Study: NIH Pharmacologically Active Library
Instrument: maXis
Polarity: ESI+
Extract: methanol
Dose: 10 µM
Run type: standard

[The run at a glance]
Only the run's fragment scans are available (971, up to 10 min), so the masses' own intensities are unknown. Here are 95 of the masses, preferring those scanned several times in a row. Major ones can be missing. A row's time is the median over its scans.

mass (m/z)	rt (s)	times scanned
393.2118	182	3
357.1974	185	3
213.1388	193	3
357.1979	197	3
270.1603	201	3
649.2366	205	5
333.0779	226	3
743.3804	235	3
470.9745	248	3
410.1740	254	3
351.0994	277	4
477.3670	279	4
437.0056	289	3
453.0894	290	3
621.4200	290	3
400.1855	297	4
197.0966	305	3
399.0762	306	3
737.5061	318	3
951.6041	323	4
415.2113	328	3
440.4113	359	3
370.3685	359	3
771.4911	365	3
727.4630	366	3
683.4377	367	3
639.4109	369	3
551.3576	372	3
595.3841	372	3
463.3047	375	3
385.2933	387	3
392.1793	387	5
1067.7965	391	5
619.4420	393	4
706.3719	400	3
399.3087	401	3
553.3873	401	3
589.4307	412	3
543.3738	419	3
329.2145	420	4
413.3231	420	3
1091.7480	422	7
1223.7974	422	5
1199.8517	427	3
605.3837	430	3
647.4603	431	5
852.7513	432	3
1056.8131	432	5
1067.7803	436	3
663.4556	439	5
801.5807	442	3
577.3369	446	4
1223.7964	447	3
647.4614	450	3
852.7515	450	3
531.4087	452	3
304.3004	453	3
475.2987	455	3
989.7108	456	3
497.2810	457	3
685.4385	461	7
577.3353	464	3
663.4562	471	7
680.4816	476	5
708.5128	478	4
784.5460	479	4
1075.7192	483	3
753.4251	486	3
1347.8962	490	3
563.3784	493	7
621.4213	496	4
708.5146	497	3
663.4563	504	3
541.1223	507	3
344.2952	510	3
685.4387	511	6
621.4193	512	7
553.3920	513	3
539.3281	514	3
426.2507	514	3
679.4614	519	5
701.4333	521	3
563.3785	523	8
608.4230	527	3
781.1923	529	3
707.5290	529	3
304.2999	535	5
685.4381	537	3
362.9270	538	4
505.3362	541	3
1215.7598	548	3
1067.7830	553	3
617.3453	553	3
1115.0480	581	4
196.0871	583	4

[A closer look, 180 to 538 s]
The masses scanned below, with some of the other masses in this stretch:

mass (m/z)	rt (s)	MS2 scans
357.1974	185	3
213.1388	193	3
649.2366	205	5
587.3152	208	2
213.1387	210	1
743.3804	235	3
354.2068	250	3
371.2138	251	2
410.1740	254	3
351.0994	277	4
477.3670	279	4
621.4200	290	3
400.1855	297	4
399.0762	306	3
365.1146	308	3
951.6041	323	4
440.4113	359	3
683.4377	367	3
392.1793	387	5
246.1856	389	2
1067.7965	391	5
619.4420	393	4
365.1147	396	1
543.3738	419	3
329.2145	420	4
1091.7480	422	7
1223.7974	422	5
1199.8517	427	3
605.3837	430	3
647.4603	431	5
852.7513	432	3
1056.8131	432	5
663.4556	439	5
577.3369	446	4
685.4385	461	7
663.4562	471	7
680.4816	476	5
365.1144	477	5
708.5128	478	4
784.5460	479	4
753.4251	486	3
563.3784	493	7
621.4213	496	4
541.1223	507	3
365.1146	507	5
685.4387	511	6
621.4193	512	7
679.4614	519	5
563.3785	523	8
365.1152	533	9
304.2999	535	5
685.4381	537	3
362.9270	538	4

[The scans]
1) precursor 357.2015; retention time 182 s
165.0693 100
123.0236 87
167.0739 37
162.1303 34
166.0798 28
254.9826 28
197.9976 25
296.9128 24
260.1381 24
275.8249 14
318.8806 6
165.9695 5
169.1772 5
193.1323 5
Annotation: C21H25FN2O2, seen as [M+H]+; assigned to Fluanisone, COc1ccccc1N1CCN(CCCC(=O)c2ccc(F)cc2)CC1. Confidence 0.95.
Possible structures for C21H25FN2O2 [M+H]+ (probability):
  0.95 Fluanisone, COc1ccccc1N1CCN(CCCC(=O)c2ccc(F)cc2)CC1
  0.05 something else

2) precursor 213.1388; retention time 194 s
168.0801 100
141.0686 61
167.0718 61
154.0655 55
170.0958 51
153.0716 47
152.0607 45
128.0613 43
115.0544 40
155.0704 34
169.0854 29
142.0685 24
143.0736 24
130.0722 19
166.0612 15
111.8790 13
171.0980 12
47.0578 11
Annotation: Likely formula C14H16N2 ([M+H]+, ion C14H17N2+). Confidence 0.95.
Possible structures for C14H16N2 [M+H]+ (probability):
  0.11 1-(1-Naphthyl)piperazine, c1ccc2c(N3CCNCC3)cccc2c1
  0.89 something else

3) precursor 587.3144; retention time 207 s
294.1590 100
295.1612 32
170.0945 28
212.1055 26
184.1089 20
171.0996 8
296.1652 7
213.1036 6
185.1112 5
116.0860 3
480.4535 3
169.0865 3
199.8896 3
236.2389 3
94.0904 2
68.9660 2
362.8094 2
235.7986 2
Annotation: The ion is C36H39N6O2+. Confidence 0.96.

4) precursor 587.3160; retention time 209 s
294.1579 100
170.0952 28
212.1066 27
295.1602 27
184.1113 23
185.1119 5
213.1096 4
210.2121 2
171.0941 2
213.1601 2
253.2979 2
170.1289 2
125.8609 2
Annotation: The ion is C36H39N6O2+. Confidence 0.96.

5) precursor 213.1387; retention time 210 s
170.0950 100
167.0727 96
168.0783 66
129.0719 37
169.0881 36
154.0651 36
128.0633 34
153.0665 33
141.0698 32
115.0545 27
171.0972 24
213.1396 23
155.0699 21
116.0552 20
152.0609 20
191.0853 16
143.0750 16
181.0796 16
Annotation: Likely formula C14H16N2 ([M+H]+, ion C14H17N2+). Confidence 0.93.
Possible structures for C14H16N2 [M+H]+ (probability):
  0.11 1-(1-Naphthyl)piperazine, c1ccc2c(N3CCNCC3)cccc2c1
  0.89 something else

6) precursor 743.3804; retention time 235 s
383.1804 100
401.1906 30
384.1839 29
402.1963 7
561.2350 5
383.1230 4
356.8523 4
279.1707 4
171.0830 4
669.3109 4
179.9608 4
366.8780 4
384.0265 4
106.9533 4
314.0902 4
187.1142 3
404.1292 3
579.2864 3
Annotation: The ion is C42H56NaO10+. Confidence 0.96.

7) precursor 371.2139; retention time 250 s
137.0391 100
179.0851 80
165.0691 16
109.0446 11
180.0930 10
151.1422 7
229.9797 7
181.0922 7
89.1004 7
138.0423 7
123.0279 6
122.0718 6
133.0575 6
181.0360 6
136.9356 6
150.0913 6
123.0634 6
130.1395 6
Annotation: The ion is C22H28FN2O2+. Confidence 0.98.

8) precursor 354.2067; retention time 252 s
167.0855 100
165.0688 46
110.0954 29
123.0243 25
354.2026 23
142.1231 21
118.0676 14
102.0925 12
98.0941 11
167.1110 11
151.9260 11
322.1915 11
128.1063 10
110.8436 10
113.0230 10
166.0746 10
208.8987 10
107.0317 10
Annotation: The ion is C22H28NO3+. Confidence 0.92.

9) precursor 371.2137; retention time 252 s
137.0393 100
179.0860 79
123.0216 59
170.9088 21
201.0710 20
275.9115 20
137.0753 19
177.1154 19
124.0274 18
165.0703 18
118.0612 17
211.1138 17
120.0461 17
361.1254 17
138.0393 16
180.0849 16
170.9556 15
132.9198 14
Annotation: The ion is C22H28FN2O2+. Confidence 0.91.

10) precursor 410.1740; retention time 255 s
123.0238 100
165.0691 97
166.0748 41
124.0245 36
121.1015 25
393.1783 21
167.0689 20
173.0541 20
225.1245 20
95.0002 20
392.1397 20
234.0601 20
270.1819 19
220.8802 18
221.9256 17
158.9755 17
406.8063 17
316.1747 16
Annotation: C22H23F4NO2, seen as [M+H]+; assigned to Trifluperidol, O=C(CCCN1CCC(O)(c2cccc(C(F)(F)F)c2)CC1)c1ccc(F)cc1. Confidence 1.00.
Possible structures for C22H23F4NO2 [M+H]+ (probability):
  1.00 Trifluperidol, O=C(CCCN1CCC(O)(c2cccc(C(F)(F)F)c2)CC1)c1ccc(F)cc1
  0.00 something else

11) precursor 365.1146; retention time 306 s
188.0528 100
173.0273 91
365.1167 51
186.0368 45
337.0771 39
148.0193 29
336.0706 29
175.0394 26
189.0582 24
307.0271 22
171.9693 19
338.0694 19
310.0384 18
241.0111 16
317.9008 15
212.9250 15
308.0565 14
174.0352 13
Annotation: The ion is C21H21N2S2+. Confidence 0.94.

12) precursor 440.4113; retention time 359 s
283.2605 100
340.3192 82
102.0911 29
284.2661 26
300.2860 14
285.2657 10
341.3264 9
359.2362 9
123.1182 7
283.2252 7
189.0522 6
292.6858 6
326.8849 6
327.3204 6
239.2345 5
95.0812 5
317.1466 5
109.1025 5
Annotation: Likely formula C27H53NO3 ([M+H]+, ion C27H54NO3+). Confidence 0.91.
Possible structures for C27H53NO3 [M+H]+ (probability):
  0.21 CCCCCCCCCCCCCCCC(=O)OCCN1C(C)(C)CC(O)CC1(C)C (in silico)
  0.79 something else

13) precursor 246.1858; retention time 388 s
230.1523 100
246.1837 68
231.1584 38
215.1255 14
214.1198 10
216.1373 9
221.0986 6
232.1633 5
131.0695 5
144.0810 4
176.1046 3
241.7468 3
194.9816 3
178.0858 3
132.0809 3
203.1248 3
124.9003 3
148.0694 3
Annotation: Likely formula C16H23NO ([M+H]+, ion C16H24NO+). Confidence 0.91.
Possible structures for C16H23NO [M+H]+ (probability):
  0.33 5,7-ditert-butyl-2-methyl-1,3-benzoxazole, Cc1nc2cc(C(C)(C)C)cc(C(C)(C)C)c2o1
  0.04 6,8-ditert-butyl-2H-pyrano[2,3-c]pyridine, CC(C)(C)c1cc2c(c(C(C)(C)C)n1)OCC=C2
  0.63 something else

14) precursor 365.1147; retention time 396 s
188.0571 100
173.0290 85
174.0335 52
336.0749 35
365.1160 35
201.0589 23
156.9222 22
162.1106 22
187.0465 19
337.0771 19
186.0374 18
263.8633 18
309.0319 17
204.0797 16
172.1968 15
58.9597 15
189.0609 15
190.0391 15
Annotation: The ion is C21H21N2S2+. Confidence 0.90.

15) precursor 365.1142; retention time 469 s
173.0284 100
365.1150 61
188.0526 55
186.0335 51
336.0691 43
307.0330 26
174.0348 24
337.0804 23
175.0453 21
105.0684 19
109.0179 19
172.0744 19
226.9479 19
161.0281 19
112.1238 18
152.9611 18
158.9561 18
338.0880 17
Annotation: The ion is C21H21N2S2+. Confidence 0.94.

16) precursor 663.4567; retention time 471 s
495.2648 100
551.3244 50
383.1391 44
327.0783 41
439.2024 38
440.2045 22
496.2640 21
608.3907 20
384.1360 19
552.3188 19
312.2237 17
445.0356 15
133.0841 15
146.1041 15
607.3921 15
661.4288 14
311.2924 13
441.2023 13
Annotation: The ion is C42H64O4P+. Confidence 0.95.
Possible structures for C42H63O4P [M+H]+ (probability):
  0.21 Tris(2,4-di-tert-butylphenyl)phosphate, CC(C)(C)c1ccc(OP(=O)(Oc2ccc(C(C)(C)C)cc2C(C)(C)C)Oc2ccc(C(C)(C)C)cc2C(C)(C)C)c(C(C)(C)C)c1
  0.04 tris(2,6-ditert-butylphenyl) phosphate, CC(C)(C)c1cccc(C(C)(C)C)c1OP(=O)(Oc1c(C(C)(C)C)cccc1C(C)(C)C)Oc1c(C(C)(C)C)cccc1C(C)(C)C
  0.03 tris(2,5-ditert-butylphenyl) phosphate, CC(C)(C)c1ccc(C(C)(C)C)c(OP(=O)(Oc2cc(C(C)(C)C)ccc2C(C)(C)C)Oc2cc(C(C)(C)C)ccc2C(C)(C)C)c1
  0.72 something else

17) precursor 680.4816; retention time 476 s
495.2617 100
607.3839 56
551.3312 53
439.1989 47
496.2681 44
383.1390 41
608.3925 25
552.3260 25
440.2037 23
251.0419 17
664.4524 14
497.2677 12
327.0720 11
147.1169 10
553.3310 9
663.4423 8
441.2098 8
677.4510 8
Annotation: The ion is C42H67NO4P+. Confidence 0.94. Likely class: Organic phosphoric acids and derivatives.

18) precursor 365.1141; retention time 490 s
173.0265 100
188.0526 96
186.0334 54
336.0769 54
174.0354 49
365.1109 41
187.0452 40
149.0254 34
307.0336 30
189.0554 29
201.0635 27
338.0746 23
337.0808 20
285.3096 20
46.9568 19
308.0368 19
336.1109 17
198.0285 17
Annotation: The ion is C21H21N2S2+. Confidence 0.98. Likely class: Benzothiazoles.

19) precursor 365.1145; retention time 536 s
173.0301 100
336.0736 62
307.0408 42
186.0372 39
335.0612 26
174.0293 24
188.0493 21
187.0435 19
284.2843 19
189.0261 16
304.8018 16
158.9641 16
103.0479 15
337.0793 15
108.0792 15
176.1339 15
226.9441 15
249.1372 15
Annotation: The ion is C21H21N2S2+. Confidence 0.93. Likely class: Benzothiazoles.

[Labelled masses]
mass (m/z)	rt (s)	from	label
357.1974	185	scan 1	Fluanisone, C21H25FN2O2 [M+H]+
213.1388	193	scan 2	probably C14H16N2 [M+H]+
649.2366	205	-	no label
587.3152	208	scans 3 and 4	C36H39N6O2+
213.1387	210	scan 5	probably C14H16N2 [M+H]+
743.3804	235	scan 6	C42H56NaO10+
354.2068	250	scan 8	C22H28NO3+
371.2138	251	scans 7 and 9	C22H28FN2O2+
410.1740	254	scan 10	Trifluperidol, C22H23F4NO2 [M+H]+
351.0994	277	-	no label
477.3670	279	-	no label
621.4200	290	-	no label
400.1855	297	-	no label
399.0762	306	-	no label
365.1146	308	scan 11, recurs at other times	C21H21N2S2+ (perhaps background, or a peak's tail)
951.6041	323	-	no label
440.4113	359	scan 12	probably C27H53NO3 [M+H]+
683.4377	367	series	probably an ethoxylated polymer, in a series with steps of C2H4O
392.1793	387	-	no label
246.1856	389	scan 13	probably C16H23NO [M+H]+
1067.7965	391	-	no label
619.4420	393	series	probably an ethoxylated polymer, in a series with steps of C2H4O
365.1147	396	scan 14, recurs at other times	C21H21N2S2+ (perhaps background, or a peak's tail)
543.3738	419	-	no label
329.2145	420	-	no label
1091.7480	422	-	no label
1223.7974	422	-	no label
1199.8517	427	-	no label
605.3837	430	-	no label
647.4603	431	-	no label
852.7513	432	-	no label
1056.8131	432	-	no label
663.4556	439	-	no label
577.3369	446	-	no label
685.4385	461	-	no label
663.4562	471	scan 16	C42H64O4P+
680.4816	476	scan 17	C42H67NO4P+
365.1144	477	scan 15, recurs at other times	C21H21N2S2+ (perhaps background, or a peak's tail)
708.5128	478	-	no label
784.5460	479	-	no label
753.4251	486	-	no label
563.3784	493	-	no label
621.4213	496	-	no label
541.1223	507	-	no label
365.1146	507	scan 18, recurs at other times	C21H21N2S2+ (perhaps background, or a peak's tail)
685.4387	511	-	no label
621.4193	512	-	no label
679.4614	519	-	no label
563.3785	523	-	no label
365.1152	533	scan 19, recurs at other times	C21H21N2S2+ (perhaps background, or a peak's tail)
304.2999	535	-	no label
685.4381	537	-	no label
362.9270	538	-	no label